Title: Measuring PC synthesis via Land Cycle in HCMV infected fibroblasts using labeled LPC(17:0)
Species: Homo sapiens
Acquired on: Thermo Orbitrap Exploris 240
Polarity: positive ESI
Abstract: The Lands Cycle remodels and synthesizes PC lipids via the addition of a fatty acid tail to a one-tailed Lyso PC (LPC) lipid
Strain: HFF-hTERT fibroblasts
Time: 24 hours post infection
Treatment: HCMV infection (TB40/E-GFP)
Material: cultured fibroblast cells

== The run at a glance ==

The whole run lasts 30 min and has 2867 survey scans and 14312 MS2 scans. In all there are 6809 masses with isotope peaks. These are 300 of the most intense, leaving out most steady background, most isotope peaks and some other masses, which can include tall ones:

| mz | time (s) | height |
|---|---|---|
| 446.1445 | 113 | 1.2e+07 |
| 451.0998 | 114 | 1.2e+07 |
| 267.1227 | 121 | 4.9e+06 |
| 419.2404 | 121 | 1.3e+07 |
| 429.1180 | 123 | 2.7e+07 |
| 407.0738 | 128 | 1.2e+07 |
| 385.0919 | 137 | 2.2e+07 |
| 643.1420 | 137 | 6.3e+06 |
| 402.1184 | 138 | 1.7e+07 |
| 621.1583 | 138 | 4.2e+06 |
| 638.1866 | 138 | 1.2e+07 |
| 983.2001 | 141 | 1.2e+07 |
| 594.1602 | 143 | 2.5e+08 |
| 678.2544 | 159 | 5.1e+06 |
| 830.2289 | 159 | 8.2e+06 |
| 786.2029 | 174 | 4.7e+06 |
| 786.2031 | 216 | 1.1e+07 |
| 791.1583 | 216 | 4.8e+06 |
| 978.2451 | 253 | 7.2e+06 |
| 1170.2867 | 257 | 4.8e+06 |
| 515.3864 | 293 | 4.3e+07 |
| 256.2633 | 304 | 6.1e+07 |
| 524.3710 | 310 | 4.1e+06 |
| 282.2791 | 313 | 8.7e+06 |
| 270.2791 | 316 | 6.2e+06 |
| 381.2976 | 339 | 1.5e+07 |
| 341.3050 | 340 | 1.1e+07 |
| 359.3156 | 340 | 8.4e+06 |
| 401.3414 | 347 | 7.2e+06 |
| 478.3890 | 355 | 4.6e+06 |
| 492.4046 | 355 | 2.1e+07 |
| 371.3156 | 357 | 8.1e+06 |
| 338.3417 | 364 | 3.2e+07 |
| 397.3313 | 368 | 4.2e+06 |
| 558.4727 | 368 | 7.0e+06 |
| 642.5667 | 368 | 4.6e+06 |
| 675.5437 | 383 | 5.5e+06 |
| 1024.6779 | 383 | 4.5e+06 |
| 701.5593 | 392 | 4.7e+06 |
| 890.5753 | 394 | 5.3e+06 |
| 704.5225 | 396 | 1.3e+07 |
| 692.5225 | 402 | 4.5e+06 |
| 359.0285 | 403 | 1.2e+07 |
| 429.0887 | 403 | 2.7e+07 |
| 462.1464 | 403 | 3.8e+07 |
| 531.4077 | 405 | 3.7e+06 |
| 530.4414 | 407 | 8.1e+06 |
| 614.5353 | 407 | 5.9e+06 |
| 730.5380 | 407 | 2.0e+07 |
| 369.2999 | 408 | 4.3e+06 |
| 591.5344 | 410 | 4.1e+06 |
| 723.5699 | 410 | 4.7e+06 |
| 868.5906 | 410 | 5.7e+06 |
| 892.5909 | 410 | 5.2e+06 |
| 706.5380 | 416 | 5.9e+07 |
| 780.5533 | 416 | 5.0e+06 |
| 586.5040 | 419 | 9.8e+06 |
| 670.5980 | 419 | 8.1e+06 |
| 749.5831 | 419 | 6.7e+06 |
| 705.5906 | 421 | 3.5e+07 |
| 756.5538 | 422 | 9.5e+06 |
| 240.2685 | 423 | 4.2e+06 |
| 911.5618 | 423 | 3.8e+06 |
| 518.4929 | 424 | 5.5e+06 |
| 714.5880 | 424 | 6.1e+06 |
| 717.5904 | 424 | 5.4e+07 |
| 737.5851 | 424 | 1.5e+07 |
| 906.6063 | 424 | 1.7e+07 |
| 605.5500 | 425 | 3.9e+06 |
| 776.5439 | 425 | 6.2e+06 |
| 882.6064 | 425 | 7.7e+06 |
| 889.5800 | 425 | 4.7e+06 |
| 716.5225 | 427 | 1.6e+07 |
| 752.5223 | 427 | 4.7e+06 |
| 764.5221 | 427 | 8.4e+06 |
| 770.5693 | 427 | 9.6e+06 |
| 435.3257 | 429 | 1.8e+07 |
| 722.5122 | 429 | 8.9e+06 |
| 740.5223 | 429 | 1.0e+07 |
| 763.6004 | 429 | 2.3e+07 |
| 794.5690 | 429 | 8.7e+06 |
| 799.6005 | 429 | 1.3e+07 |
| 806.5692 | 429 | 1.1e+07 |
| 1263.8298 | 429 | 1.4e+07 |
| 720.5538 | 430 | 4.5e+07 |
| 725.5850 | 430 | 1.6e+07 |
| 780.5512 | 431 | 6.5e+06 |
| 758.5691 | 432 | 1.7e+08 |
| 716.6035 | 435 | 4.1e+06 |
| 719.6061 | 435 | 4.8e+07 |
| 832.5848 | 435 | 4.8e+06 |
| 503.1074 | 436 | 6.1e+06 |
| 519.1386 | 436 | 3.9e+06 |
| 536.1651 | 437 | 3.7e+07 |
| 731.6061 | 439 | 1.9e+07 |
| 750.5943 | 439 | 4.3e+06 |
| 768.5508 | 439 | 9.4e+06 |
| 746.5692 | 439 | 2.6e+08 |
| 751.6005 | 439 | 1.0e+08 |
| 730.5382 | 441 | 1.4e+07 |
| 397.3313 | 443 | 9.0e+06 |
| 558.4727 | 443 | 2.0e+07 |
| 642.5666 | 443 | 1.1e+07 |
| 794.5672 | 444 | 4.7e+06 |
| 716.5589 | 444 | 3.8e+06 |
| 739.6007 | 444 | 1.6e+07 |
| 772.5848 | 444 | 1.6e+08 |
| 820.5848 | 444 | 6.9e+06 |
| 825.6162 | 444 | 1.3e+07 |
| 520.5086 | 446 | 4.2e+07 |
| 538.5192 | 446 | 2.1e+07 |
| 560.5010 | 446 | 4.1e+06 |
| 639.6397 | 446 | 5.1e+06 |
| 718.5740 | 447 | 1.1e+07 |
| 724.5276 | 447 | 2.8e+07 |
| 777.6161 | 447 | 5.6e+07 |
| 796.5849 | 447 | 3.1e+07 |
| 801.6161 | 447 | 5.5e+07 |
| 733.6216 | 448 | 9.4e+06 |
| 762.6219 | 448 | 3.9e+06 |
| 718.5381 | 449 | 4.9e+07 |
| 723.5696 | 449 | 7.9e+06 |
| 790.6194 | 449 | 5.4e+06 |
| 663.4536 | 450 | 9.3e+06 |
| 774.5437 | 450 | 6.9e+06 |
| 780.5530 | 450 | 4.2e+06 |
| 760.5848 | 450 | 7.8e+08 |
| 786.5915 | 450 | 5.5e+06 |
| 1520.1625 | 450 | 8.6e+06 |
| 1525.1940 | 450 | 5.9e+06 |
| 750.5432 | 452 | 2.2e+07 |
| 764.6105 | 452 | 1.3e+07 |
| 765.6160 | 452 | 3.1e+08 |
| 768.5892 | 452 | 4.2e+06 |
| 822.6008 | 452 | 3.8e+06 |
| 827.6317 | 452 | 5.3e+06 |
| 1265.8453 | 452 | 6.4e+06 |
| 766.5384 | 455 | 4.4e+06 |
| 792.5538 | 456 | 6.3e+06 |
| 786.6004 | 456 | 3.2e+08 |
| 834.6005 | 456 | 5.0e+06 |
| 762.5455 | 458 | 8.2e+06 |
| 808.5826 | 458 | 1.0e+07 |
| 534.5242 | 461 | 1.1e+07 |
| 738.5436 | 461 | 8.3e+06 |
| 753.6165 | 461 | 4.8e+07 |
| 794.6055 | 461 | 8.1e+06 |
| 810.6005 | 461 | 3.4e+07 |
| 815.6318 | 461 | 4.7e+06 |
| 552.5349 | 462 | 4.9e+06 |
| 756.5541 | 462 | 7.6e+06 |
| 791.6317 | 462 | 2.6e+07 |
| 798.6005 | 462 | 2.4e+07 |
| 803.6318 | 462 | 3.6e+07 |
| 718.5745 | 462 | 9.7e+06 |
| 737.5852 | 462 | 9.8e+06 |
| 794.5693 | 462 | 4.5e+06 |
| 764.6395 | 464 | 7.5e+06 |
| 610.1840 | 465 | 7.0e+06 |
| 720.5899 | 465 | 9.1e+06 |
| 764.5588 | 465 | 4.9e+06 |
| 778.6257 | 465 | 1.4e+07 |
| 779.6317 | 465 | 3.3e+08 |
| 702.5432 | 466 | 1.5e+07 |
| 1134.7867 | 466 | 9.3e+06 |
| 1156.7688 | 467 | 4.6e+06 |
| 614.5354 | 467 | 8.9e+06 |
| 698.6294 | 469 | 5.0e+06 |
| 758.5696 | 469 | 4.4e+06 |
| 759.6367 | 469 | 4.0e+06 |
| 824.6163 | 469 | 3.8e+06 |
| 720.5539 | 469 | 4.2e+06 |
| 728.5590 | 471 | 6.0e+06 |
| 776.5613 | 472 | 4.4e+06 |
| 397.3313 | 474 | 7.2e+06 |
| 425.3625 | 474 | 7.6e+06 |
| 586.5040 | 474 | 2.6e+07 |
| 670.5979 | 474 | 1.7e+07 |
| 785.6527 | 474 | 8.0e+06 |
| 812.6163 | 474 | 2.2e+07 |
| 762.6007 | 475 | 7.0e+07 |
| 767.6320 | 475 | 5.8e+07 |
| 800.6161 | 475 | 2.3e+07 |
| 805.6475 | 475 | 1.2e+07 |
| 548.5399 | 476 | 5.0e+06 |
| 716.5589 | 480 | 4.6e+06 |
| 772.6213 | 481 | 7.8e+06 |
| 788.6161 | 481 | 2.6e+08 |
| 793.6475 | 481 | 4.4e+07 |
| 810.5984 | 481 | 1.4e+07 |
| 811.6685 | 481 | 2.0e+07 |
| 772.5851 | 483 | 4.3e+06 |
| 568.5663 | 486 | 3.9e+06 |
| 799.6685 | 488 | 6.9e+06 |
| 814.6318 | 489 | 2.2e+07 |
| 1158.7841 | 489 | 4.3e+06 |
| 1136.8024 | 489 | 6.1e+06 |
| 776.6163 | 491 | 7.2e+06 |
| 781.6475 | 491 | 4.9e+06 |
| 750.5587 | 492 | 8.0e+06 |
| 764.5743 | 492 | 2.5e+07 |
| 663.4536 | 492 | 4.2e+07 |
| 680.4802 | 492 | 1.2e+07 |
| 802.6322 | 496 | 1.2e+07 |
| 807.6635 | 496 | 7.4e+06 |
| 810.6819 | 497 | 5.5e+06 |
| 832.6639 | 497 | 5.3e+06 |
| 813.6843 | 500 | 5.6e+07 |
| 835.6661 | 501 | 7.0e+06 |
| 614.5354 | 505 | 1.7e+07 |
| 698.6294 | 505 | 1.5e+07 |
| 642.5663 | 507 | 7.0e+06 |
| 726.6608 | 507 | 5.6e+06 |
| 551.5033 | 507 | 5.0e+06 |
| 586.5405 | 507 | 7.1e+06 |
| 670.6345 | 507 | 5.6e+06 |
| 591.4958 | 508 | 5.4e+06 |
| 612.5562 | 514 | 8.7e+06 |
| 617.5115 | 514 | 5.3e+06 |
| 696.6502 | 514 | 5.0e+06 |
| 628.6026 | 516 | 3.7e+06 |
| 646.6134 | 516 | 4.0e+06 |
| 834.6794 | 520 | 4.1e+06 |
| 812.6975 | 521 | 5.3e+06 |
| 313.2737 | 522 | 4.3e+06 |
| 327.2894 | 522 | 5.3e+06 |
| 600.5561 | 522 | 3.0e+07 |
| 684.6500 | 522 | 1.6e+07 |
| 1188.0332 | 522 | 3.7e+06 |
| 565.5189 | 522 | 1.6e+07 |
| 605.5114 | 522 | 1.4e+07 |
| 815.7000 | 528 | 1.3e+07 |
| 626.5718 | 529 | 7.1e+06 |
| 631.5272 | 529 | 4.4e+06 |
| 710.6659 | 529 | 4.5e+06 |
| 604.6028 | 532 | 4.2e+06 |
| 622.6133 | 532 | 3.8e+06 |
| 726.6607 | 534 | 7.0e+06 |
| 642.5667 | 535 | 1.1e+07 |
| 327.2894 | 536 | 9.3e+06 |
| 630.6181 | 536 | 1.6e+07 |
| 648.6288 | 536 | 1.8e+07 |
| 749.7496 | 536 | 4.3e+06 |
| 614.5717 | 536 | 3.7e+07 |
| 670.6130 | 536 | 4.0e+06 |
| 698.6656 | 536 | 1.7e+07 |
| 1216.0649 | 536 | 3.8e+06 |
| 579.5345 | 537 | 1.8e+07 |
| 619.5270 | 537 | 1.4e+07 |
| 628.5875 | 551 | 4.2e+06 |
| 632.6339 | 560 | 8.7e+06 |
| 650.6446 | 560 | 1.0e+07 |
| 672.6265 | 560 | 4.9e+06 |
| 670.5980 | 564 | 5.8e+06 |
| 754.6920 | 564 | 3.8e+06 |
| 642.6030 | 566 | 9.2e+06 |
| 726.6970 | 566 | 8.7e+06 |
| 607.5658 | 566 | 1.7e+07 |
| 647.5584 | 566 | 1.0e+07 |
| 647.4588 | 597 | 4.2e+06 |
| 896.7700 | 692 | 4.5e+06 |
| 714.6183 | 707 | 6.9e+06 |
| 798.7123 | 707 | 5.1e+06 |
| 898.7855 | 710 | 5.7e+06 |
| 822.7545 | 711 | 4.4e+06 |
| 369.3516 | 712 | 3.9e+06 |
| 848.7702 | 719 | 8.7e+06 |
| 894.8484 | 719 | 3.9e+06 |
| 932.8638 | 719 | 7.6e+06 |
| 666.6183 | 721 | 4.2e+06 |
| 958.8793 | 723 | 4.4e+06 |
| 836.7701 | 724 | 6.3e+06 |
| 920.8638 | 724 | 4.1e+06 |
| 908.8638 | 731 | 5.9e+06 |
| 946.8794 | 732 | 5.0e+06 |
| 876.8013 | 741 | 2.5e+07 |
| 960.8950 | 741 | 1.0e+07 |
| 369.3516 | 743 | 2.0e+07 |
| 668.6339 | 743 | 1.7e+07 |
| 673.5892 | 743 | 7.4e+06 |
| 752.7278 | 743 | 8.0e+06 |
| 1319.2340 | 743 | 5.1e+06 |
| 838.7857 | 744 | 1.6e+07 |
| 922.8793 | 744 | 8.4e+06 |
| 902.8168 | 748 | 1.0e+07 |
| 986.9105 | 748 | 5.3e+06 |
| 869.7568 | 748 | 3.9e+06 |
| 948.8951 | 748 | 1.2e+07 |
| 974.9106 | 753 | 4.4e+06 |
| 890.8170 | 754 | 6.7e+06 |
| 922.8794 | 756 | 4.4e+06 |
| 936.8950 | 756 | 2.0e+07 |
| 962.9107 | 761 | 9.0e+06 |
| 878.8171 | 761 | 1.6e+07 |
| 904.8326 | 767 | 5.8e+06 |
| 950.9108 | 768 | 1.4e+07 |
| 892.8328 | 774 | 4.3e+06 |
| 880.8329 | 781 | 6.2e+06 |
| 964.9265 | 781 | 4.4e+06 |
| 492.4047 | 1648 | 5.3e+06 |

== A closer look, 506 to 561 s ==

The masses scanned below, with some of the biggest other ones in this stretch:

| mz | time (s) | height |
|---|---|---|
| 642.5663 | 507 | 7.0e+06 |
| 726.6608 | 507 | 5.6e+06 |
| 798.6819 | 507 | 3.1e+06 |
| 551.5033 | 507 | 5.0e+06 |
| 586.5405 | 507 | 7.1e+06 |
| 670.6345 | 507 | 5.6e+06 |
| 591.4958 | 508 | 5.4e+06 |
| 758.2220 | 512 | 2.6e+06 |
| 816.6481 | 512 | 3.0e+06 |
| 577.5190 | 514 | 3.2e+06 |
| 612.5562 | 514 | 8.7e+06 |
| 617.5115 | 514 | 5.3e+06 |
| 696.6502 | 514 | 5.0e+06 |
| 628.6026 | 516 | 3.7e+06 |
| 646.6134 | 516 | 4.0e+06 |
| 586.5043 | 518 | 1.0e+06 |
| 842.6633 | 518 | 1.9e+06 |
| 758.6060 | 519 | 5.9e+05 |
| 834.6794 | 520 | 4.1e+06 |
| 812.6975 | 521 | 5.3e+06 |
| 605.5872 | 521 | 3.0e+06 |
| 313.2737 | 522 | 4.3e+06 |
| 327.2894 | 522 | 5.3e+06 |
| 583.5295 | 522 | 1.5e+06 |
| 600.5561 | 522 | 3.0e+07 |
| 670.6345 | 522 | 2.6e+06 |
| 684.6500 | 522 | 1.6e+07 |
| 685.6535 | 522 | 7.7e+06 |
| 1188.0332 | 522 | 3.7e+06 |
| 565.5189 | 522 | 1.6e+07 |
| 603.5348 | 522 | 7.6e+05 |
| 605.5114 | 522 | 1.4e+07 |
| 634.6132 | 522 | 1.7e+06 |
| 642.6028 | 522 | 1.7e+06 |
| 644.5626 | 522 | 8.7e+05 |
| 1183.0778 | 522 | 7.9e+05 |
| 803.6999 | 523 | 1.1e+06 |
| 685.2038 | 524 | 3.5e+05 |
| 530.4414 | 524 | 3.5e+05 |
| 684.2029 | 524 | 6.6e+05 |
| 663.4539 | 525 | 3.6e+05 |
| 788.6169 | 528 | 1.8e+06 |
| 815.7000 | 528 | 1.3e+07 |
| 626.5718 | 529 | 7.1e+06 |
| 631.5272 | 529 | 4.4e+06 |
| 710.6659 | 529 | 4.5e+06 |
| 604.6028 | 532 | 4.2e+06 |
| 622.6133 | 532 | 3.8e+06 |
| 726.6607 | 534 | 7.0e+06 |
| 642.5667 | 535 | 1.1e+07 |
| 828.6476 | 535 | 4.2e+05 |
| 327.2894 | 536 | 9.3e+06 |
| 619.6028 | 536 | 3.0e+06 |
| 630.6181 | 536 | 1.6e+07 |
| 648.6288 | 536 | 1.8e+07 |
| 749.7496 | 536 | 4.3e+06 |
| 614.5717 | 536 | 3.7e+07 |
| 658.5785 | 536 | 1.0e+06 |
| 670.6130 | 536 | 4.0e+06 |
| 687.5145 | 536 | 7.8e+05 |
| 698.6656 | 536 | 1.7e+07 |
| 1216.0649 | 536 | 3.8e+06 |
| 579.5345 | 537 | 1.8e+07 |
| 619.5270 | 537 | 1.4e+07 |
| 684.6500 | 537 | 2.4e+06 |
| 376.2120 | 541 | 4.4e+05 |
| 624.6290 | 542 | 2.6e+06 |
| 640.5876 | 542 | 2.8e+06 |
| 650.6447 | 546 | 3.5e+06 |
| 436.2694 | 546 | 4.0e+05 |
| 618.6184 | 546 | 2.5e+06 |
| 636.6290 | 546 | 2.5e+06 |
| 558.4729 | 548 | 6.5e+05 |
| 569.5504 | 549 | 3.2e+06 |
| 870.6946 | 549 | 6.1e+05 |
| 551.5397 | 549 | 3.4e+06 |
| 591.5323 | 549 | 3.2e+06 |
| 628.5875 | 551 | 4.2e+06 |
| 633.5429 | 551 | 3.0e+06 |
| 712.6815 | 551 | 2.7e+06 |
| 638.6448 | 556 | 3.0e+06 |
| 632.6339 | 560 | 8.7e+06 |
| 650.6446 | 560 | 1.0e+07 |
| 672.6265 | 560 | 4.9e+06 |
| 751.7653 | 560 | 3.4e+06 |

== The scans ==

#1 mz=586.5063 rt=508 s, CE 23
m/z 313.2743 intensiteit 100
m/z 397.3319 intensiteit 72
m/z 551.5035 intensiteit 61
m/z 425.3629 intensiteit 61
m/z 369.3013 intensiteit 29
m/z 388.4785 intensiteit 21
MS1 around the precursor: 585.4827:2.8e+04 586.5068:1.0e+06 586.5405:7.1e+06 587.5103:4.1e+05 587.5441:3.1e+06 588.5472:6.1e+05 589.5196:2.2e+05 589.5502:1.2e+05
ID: Tentative composition C34H68NO6+. The spectrum may be mixed.
Annotated peaks: 313.2743 C19H37O3+ | 397.3319 C24H45O4+ | 425.3629 C26H49O4+

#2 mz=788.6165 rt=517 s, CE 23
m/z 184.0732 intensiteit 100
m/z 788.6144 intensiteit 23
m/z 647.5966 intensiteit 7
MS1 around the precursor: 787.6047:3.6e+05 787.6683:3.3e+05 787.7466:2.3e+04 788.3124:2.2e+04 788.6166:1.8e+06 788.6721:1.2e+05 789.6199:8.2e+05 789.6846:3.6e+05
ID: Composition C44H87NO8P+; not identified further.
Annotated peaks: 184.0732 C5H15NO4P+ | 647.5966 C42H79O4+ | 788.6144 C44H87NO8P+ (precursor)

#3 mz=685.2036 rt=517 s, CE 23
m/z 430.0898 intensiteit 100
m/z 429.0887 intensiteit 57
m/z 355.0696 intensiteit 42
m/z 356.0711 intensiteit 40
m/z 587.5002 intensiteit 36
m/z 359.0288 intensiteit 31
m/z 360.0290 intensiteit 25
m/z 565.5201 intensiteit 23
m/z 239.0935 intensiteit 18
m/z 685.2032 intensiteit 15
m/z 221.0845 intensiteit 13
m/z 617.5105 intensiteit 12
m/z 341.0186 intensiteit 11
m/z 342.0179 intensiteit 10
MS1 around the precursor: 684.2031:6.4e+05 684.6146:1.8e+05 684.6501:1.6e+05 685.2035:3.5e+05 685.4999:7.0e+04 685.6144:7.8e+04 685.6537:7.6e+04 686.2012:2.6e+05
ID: Reads as siloxane background ion. The spectrum may be mixed.

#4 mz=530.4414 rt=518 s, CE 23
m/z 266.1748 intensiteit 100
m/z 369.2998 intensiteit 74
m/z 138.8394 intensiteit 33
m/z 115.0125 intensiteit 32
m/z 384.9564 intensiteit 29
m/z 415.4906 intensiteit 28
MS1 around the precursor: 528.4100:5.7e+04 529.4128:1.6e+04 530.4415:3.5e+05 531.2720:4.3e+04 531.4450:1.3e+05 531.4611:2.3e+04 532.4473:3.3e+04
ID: Tentative composition C30H60NO6+.
Annotated peaks: 266.1748 C15H24NO3+ | 369.2998 C22H41O4+

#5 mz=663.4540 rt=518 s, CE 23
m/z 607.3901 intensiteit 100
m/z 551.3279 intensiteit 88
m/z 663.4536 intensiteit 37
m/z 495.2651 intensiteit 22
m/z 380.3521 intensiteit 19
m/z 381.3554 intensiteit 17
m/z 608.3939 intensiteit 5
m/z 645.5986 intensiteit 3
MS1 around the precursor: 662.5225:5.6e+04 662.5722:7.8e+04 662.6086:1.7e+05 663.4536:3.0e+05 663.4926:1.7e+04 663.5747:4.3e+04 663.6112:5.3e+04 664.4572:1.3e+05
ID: [M+H]+ of C42H63O4P, probably Tris(2,4-di-tert-butylphenyl)phosphate, CC(C)(C)c1ccc(OP(=O)(Oc2ccc(C(C)(C)C)cc2C(C)(C)C)Oc2ccc(C(C)(C)C)cc2C(C)(C)C)c(C(C)(C)C)c1.
Annotated peaks: 495.2651 C30H40O4P+ | 551.3279 C34H48O4P+ | 607.3901 C38H56O4P+ (loss of C4H8) | 663.4536 C42H64O4P+ (precursor)
Chance of each structure for C42H63O4P [M+H]+: Tris(2,4-di-tert-butylphenyl)phosphate, CC(C)(C)c1ccc(OP(=O)(Oc2ccc(C(C)(C)C)cc2C(C)(C)C)Oc2ccc(C(C)(C)C)cc2C(C)(C)C)c(C(C)(C)C)c1 0.78 | other 0.22

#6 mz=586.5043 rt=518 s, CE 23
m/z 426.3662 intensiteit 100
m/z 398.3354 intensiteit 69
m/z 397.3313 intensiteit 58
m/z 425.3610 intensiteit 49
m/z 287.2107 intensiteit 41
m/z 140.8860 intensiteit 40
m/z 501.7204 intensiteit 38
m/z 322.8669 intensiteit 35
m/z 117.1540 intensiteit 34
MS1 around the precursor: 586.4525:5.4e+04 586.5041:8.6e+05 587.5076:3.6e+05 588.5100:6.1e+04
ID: Tentative composition C34H68NO6+.

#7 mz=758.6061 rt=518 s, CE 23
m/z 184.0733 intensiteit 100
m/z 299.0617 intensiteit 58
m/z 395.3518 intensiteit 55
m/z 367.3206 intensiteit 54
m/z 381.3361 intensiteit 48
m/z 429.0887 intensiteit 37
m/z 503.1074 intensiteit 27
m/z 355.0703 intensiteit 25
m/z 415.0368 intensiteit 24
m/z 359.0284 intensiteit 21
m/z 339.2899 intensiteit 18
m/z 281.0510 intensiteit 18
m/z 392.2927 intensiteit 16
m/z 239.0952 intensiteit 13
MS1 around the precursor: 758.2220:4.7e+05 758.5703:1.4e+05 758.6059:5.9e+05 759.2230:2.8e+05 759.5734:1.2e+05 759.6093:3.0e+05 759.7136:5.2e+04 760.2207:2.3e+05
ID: Unknown. The spectrum may be mixed.

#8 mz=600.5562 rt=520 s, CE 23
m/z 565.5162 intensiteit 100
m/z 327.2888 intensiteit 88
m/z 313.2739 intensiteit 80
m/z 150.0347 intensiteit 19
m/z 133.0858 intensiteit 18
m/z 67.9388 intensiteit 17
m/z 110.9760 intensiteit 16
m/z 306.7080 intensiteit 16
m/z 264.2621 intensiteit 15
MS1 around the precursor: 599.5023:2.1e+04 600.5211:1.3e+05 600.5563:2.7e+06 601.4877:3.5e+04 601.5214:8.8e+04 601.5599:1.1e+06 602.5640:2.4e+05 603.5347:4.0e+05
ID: The fragments point to diacylglycerol: DG 16:0_17:0, C36H70O5, [M+NH4]+. The spectrum gives chain length, not branching or attachment site.
Annotated peaks: 313.2739 C19H37O3+ | 327.2888 C20H39O3+

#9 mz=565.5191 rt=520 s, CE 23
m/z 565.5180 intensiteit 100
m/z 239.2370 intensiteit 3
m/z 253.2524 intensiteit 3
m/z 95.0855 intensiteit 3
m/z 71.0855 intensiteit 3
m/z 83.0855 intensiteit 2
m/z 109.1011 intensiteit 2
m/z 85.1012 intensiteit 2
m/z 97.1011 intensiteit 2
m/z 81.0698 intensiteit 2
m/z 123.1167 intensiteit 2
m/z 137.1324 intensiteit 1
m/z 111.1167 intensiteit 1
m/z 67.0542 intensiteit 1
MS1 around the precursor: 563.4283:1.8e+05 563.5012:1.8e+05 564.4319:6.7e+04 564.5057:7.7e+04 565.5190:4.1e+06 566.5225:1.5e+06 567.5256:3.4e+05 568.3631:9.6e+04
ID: Composition C36H69O4+; not identified further. Likely class: Glycerolipids.
Annotated peaks: 67.0542 C5H7+ | 71.0855 C5H11+ | 81.0698 C6H9+ | 83.0855 C6H11+ | 85.1012 C6H13+ | 95.0855 C7H11+ | 97.1011 C7H13+ | 109.1011 C8H13+ | 111.1167 C8H15+ | 123.1167 C9H15+ | 137.1324 C10H17+ | 239.2370 C16H31O+ | 253.2524 C17H33O+ | 565.5180 C36H69O4+ (precursor)

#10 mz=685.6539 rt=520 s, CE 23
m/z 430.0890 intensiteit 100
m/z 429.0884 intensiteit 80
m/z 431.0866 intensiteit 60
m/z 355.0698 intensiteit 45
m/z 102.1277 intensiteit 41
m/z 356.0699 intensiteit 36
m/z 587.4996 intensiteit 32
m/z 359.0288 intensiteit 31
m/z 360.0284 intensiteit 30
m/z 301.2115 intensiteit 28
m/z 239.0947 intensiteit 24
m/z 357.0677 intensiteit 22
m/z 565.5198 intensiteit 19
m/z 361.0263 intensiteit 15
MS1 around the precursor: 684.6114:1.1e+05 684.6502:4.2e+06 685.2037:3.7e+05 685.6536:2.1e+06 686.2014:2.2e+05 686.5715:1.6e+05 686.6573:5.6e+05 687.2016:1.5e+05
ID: Reads as siloxane background ion.

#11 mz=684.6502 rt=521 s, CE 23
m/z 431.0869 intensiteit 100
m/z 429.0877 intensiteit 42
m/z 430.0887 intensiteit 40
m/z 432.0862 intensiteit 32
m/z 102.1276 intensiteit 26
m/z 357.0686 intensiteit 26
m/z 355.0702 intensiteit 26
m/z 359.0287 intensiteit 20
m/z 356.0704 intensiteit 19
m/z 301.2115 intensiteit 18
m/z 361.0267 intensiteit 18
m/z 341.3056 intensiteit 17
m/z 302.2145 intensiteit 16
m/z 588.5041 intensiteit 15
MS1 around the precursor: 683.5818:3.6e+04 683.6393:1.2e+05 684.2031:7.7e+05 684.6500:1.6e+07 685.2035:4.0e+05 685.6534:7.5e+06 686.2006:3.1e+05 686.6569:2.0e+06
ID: Tentative composition C42H86NO5+. Some main peaks are unassigned, so the spectrum may be mixed.

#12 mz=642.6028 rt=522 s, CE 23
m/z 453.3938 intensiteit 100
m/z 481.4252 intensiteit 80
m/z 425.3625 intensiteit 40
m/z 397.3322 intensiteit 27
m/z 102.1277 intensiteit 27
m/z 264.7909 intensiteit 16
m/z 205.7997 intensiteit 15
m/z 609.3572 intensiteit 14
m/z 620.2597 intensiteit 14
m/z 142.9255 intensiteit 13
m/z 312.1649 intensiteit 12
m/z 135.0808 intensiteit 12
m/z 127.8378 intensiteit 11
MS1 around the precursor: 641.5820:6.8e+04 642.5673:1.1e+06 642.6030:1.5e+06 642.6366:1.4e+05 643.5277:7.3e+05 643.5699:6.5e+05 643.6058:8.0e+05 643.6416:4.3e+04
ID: Tentative composition C39H80NO5+. The call may need more than this one scan. Some main peaks are unassigned, so the spectrum may be mixed.

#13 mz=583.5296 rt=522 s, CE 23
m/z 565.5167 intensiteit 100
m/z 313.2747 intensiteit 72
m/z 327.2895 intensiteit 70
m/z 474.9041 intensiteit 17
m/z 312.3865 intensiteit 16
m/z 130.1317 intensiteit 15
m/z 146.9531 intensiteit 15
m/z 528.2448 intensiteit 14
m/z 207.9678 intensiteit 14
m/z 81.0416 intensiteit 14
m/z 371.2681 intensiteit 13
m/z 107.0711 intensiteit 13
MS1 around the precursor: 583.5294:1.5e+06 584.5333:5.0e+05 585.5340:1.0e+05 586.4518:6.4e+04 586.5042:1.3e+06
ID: Elutes with scan 8, and the two masses fit one molecule, C36H70O5, as [M+NH4]+ there and [M+H]+ here. So this ion is probably C36H71O5+.

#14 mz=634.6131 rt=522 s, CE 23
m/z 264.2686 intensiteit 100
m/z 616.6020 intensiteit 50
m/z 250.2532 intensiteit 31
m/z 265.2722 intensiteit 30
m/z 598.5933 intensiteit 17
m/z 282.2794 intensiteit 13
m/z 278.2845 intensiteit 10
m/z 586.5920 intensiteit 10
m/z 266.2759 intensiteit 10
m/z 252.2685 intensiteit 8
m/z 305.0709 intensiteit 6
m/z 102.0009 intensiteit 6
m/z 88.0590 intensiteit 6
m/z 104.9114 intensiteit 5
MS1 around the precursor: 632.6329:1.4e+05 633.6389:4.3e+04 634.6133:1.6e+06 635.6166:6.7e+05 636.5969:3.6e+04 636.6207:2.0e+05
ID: Cer 41:2;O2, C41H79NO3, [M+H]+; ceramide by its class-specific fragments.
Annotated peaks: 250.2532 C17H32N+ | 252.2685 C17H34N+ | 264.2686 C18H34N+ | 278.2845 C19H36N+ | 282.2794 C18H36NO+ | 586.5920 C40H76NO+ (loss of CH4O2) | 598.5933 C41H76NO+ (loss of 2 H2O) | 616.6020 C41H78NO2+ (loss of H2O)

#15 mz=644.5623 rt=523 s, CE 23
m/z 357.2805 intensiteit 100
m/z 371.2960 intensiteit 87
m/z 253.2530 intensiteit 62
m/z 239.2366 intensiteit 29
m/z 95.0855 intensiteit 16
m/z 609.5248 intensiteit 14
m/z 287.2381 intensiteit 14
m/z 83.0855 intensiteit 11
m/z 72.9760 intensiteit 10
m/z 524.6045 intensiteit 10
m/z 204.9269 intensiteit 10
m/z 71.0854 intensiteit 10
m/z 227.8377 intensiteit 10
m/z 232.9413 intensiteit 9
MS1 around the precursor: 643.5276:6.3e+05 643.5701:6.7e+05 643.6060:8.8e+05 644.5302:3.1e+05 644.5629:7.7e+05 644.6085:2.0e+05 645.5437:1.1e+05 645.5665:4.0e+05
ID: Losses from the precursor: H2O + NH3 to 609.5248.

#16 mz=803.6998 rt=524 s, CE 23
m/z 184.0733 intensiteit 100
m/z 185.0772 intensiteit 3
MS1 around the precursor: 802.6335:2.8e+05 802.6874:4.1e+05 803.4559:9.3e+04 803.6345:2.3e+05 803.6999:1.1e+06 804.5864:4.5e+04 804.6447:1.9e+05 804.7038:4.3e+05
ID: Ion C46H96N2O6P+, likely [M+H]+ of C46H95N2O6P; structure open.
Annotated peaks: 184.0733 C5H15NO4P+

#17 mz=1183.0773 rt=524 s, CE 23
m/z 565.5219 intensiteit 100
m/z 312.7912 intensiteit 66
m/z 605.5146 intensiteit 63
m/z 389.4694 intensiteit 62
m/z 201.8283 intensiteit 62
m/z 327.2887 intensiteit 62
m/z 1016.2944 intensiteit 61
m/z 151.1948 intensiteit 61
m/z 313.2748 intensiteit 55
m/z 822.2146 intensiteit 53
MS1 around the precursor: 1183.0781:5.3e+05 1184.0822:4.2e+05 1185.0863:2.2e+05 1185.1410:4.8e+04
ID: Comes out with scan 8, and the two masses fit one molecule, C36H70O5, as [M+NH4]+ there and [2M+NH4]+ here. The ion is then C72H144NO10+.

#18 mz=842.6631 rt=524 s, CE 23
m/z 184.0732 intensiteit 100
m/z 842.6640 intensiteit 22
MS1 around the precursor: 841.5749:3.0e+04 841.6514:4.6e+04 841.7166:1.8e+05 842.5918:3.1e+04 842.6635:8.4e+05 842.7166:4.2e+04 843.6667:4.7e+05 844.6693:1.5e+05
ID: Ion C48H93NO8P+, likely [M+H]+ of C48H92NO8P; structure open.
Annotated peaks: 184.0732 C5H15NO4P+ | 842.6640 C48H93NO8P+ (precursor)

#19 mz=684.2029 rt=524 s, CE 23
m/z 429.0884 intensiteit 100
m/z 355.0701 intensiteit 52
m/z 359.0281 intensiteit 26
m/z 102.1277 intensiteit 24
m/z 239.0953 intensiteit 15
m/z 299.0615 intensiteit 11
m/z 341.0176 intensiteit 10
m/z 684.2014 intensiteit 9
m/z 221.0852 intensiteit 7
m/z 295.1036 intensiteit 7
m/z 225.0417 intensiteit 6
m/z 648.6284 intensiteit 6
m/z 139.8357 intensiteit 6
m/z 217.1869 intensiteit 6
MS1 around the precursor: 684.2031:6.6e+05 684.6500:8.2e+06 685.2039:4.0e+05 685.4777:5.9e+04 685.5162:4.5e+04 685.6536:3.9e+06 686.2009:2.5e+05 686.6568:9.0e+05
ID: Reads as siloxane background ion. The spectrum may be mixed.

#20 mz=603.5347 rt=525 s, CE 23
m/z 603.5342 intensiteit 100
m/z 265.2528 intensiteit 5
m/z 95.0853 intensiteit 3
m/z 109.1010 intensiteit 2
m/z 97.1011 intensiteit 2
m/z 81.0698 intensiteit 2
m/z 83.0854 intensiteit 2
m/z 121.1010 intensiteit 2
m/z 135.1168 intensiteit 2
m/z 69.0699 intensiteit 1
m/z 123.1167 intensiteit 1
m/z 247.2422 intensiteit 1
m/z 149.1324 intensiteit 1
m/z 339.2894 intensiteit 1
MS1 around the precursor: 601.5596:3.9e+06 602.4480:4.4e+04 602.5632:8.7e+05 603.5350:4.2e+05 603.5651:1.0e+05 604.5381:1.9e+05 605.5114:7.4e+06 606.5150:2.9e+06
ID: Ion C39H71O4+, likely [M+H-H2O]+ of C39H72O5; structure open. Likely class: Glycerolipids.
Annotated peaks: 69.0699 C5H9+ | 81.0698 C6H9+ | 83.0854 C6H11+ | 95.0853 C7H11+ | 97.1011 C7H13+ | 109.1010 C8H13+ | 121.1010 C9H13+ | 123.1167 C9H15+ | 135.1168 C10H15+ | 149.1324 C11H17+ | 247.2422 C18H31+ | 265.2528 C18H33O+ | 339.2894 C21H39O3+ | 603.5342 C39H71O4+ (precursor)

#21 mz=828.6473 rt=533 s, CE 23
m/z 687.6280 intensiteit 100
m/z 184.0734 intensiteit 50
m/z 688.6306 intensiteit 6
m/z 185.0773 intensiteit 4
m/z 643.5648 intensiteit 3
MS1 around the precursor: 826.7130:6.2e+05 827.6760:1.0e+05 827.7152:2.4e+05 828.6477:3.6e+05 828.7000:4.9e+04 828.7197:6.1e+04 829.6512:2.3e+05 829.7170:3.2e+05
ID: Composition C47H91NO8P+; not identified further.
Annotated peaks: 184.0734 C5H15NO4P+ | 687.6280 C45H83O4+

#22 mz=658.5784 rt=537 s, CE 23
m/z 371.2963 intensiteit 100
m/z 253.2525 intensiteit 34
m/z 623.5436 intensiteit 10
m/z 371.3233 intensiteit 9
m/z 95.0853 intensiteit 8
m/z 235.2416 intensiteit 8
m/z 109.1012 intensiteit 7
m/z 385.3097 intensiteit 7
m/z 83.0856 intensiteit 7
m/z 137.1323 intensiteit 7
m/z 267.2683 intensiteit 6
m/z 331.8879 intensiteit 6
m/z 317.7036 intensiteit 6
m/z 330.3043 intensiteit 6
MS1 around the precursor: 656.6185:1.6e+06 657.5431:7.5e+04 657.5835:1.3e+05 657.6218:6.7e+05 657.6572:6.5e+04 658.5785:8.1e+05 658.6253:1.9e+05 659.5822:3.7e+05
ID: No confident match or formula.

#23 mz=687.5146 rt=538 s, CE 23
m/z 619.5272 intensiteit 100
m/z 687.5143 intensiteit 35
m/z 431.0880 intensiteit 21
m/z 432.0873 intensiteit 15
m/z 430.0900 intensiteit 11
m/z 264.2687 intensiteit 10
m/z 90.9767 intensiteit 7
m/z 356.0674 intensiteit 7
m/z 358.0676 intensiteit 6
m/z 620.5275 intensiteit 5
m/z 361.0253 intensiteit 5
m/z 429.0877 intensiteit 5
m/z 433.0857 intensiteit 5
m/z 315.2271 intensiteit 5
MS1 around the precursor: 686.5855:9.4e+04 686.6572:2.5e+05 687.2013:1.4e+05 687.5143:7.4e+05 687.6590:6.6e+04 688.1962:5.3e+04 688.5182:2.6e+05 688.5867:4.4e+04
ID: Formula candidates: C37H71N2O9+, score 0.10.

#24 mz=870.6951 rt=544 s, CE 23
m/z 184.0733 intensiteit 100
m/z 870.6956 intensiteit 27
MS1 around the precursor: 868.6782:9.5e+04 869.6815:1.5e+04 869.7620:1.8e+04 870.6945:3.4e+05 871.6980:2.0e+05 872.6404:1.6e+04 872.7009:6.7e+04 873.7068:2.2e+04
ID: Ion C50H97NO8P+, likely [M+H]+ of C50H96NO8P; structure open. Likely class: Glycerophospholipids.
Annotated peaks: 184.0733 C5H15NO4P+ | 870.6956 C50H97NO8P+ (precursor)

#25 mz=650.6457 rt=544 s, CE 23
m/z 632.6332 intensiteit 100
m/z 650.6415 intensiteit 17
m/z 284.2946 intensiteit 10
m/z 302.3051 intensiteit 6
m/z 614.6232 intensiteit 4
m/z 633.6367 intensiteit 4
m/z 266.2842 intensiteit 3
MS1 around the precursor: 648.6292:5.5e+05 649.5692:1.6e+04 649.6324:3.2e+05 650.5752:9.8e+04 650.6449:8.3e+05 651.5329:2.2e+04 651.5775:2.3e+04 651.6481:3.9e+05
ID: Composition C42H84NO3+; not identified further. Likely class: Sphingolipids.
Annotated peaks: 284.2946 C18H38NO+ | 302.3051 C18H40NO2+ | 632.6332 C42H82NO2+ (loss of H2O) | 650.6415 C42H84NO3+ (precursor)

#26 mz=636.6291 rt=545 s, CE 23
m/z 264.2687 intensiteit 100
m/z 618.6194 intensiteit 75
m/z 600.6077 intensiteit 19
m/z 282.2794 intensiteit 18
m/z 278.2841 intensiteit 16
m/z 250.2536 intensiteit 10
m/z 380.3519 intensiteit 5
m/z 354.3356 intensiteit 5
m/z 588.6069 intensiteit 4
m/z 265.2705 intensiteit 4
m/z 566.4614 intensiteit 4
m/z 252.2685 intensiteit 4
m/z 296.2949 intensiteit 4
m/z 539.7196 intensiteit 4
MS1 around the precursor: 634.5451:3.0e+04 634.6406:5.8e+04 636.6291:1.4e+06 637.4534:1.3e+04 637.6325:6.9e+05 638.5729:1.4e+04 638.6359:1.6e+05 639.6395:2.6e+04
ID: ceramide; Cer 18:1;O2/23:0; C41H81NO3; [M+H]+. Double-bond positions are not determined.
Annotated peaks: 250.2536 C17H32N+ | 264.2687 C18H34N+ | 278.2841 C19H36N+ | 282.2794 C18H36NO+ | 354.3356 C22H44NO2+ | 380.3519 C24H46NO2+ | 588.6069 C40H78NO+ (loss of CH4O2) | 600.6077 C41H78NO+ (loss of 2 H2O) | 618.6194 C41H80NO2+ (loss of H2O)

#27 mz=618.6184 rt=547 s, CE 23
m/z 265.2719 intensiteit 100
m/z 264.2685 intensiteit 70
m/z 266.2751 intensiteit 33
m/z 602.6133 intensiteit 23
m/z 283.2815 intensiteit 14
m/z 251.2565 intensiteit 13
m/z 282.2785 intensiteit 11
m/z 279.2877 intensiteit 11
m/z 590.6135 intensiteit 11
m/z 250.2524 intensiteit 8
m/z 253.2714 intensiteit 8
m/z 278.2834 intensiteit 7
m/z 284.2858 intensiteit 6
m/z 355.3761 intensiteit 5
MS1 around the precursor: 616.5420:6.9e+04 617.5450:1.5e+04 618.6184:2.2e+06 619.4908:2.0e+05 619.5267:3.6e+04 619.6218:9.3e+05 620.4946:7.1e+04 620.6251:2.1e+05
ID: Elutes with scan 26, and the two masses fit one molecule, C41H81NO3, as [M+H]+ there and [M+H-H2O]+ here. So this ion is probably C41H80NO2+.

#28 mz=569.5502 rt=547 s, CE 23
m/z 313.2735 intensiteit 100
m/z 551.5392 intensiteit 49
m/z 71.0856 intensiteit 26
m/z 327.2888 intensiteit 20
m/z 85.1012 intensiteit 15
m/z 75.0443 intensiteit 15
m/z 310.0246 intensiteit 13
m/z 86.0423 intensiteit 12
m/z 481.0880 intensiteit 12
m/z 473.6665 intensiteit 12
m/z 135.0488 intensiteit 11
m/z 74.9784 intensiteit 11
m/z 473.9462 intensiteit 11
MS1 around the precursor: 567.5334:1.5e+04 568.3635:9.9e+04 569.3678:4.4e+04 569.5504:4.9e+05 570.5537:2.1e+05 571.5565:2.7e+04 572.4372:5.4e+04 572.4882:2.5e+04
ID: Composition C36H73O4+; not identified further.
Annotated peaks: 71.0856 C5H11+ | 75.0443 C3H7O2+ | 85.1012 C6H13+ | 313.2735 C19H37O3+ | 327.2888 C20H39O3+ | 551.5392 C36H71O3+ (loss of H2O)

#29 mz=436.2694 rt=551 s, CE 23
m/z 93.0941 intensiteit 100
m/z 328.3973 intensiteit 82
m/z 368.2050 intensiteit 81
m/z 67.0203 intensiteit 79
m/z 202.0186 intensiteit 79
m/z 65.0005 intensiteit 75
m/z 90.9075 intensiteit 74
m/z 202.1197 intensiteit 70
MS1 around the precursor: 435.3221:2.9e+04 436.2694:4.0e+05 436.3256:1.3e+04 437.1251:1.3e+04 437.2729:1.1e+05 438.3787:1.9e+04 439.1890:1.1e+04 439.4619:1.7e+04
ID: Tentative composition C24H38NO6+. A better scan would help confirm this. Some main peaks are unassigned, so the spectrum may be mixed.

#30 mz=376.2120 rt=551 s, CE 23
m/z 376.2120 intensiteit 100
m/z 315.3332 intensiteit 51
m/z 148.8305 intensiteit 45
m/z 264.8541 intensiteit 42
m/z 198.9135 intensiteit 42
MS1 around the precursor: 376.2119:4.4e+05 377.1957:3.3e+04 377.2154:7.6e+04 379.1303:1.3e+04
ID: Tentative composition C21H30NO5+. A better scan would help confirm this. Some main peaks are unassigned, so the spectrum may be mixed.

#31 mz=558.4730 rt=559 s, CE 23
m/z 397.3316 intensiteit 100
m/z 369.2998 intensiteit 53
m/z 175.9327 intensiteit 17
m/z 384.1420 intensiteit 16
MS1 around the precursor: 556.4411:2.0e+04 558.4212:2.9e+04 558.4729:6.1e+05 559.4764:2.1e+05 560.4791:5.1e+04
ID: Tentative composition C32H64NO6+.
Annotated peaks: 369.2998 C22H41O4+ | 397.3316 C24H45O4+

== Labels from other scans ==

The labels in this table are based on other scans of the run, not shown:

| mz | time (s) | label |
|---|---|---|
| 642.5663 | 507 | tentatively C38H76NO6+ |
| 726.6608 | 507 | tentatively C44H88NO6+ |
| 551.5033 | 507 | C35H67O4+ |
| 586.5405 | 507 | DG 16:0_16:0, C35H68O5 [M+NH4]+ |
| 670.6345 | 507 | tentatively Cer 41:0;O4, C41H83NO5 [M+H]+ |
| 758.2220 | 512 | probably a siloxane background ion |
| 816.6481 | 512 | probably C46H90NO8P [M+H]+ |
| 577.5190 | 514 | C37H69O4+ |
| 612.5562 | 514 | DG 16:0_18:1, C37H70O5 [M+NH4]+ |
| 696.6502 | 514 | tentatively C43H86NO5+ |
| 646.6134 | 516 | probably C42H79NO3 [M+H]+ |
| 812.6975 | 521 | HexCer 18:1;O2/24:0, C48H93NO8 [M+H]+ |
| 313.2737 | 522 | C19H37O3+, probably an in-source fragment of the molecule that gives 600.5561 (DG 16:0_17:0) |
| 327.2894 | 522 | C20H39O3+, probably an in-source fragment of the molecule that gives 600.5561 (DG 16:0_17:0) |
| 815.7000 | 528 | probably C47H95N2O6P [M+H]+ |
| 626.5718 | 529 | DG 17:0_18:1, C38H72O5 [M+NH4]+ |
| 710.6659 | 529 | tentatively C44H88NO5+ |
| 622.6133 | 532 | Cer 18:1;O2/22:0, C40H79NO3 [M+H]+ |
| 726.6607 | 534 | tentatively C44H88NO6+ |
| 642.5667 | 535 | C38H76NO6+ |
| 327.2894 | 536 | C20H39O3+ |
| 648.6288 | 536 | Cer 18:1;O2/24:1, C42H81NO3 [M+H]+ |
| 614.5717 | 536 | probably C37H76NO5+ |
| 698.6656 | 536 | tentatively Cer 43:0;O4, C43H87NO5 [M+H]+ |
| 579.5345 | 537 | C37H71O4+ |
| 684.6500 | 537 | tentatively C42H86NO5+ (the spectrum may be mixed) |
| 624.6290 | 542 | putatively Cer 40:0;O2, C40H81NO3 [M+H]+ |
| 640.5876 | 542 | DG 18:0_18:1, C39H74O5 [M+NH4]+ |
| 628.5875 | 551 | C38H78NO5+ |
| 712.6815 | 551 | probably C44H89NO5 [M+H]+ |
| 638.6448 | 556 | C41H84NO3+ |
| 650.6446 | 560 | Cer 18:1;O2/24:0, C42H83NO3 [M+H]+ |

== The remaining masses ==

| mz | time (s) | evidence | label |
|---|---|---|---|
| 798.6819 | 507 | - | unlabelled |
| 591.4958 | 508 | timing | probably [M+Na]+ of the molecule that gives 586.5405 (DG 16:0_16:0) |
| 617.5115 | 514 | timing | probably [M+Na]+ of the molecule that gives 612.5562 (DG 16:0_18:1) |
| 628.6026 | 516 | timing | probably [M+H-H2O]+ of the molecule that gives 646.6134 (C42H79NO3) |
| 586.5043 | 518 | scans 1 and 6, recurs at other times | tentatively C34H68NO6+ (the spectrum may be mixed) (perhaps background, or a peak's tail) |
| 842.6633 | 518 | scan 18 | probably C48H92NO8P [M+H]+ |
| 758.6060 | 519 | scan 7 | unlabelled |
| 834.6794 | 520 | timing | probably [M+Na]+ of the molecule that gives 812.6975 (HexCer 18:1;O2/24:0) |
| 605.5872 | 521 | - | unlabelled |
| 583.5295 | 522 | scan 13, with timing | probably [M+H]+ of the molecule that gives 600.5561 (DG 16:0_17:0) |
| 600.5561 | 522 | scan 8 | DG 16:0_17:0, C36H70O5 [M+NH4]+ |
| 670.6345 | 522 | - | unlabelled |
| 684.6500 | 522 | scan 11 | tentatively C42H86NO5+ (the spectrum may be mixed) |
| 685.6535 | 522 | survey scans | probably an isotope peak of 684.6500 |
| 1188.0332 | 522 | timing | probably [2M+Na]+ of the molecule that gives 600.5561 (DG 16:0_17:0) |
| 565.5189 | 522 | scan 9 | C36H69O4+ |
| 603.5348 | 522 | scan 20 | probably C39H72O5 [M+H-H2O]+ |
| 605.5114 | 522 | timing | probably [M+Na]+ of the molecule that gives 600.5561 (DG 16:0_17:0) |
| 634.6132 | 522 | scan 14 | Cer 41:2;O2, C41H79NO3 [M+H]+ |
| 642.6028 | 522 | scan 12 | tentatively C39H80NO5+ (the spectrum may be mixed) |
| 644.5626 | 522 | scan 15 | unlabelled |
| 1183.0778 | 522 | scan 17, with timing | probably [2M+NH4]+ of the molecule that gives 600.5561 (DG 16:0_17:0) |
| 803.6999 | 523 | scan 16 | probably C46H95N2O6P [M+H]+ |
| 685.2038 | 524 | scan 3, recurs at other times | probably a siloxane background ion (perhaps background, or a peak's tail) |
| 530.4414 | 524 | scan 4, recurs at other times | tentatively C30H60NO6+ (perhaps background, or a peak's tail) |
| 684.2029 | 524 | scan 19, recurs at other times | probably a siloxane background ion (perhaps background, or a peak's tail) |
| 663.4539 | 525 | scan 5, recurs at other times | likely Tris(2,4-di-tert-butylphenyl)phosphate, C42H63O4P [M+H]+, usually a lab contaminant (perhaps background, or a peak's tail) |
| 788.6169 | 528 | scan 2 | C44H87NO8P+ |
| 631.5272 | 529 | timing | probably [M+Na]+ of the molecule that gives 626.5718 (DG 17:0_18:1) |
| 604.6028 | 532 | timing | probably [M+H-H2O]+ of the molecule that gives 622.6133 (Cer 18:1;O2/22:0) |
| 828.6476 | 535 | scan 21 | C47H91NO8P+ |
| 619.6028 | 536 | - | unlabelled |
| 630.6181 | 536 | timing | probably [M+H-H2O]+ of the molecule that gives 648.6288 (Cer 18:1;O2/24:1) |
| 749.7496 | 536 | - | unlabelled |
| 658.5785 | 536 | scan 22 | unlabelled |
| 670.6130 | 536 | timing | probably [M+Na]+ of the molecule that gives 648.6288 (Cer 18:1;O2/24:1) |
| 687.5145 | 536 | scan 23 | unlabelled |
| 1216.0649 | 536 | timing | probably [2M+Na]+ of the molecule that gives 614.5717 (C37H72O5) |
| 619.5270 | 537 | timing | probably [M+Na]+ of the molecule that gives 614.5717 (C37H72O5) |
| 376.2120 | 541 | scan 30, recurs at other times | tentatively C21H30NO5+ (the spectrum may be mixed) (perhaps background, or a peak's tail) |
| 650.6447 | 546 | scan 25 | C42H84NO3+ |
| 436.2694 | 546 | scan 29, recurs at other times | tentatively C24H38NO6+ (the spectrum may be mixed) (perhaps background, or a peak's tail) |
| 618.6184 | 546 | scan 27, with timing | probably [M+H-H2O]+ of the molecule that gives 636.6290 (Cer 18:1;O2/23:0) |
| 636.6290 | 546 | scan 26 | Cer 18:1;O2/23:0, C41H81NO3 [M+H]+ |
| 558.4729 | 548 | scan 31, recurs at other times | tentatively C32H64NO6+ (perhaps background, or a peak's tail) |
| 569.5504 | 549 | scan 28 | C36H73O4+, which with 591.5323 and 551.5397 fits [M+H]+ of C36H72O4 |
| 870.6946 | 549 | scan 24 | probably C50H96NO8P [M+H]+ |
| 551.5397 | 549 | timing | probably [M+H-H2O]+ of the molecule that gives 569.5504 (C36H72O4) |
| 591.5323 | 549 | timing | probably [M+Na]+ of the molecule that gives 569.5504 (C36H72O4) |
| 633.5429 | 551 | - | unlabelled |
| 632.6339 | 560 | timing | probably [M+H-H2O]+ of the molecule that gives 650.6446 (Cer 18:1;O2/24:0) |
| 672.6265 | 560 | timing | probably [M+Na]+ of the molecule that gives 650.6446 (Cer 18:1;O2/24:0) |
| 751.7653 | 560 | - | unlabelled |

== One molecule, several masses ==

- At 507 s, 2 masses probably come from one molecule, DG 16:0_16:0 (C35H68O5): 586.5405 [M+NH4]+ and 591.4958 [M+Na]+.
- At 514 s, 2 masses probably come from one molecule, DG 16:0_18:1 (C37H70O5): 612.5562 [M+NH4]+ and 617.5115 [M+Na]+.
- At 516 s, 2 masses probably come from one molecule, C42H79NO3: 646.6134 [M+H]+ and 628.6026 [M+H-H2O]+.
- At 521 s, 2 masses probably come from one molecule, HexCer 18:1;O2/24:0 (C48H93NO8): 812.6975 [M+H]+ and 834.6794 [M+Na]+.
- At 522 s, 7 masses probably come from one molecule, DG 16:0_17:0 (C36H70O5): 600.5561 [M+NH4]+, 583.5295 [M+H]+, 605.5114 [M+Na]+, 1188.0332 [2M+Na]+, 1183.0778 [2M+NH4]+, 313.2737 fragment and 327.2894 fragment.
- At 529 s, 2 masses probably come from one molecule, DG 17:0_18:1 (C38H72O5): 626.5718 [M+NH4]+ and 631.5272 [M+Na]+.
- At 532 s, 2 masses probably come from one molecule, Cer 18:1;O2/22:0 (C40H79NO3): 622.6133 [M+H]+ and 604.6028 [M+H-H2O]+.
- At 536 s, 3 masses probably come from one molecule, Cer 18:1;O2/24:1 (C42H81NO3): 648.6288 [M+H]+, 670.6130 [M+Na]+ and 630.6181 [M+H-H2O]+.
- At 536 s, 3 masses probably come from one molecule, C37H72O5: 614.5717 [M+NH4]+, 619.5270 [M+Na]+ and 1216.0649 [2M+Na]+.
- At 546 s, 2 masses probably come from one molecule, Cer 18:1;O2/23:0 (C41H81NO3): 636.6290 [M+H]+ and 618.6184 [M+H-H2O]+.
- At 549 s, 3 masses probably come from one molecule, C36H72O4: 569.5504 [M+H]+, 591.5323 [M+Na]+ and 551.5397 [M+H-H2O]+.
- At 560 s, 3 masses probably come from one molecule, Cer 18:1;O2/24:0 (C42H83NO3): 650.6446 [M+H]+, 672.6265 [M+Na]+ and 632.6339 [M+H-H2O]+.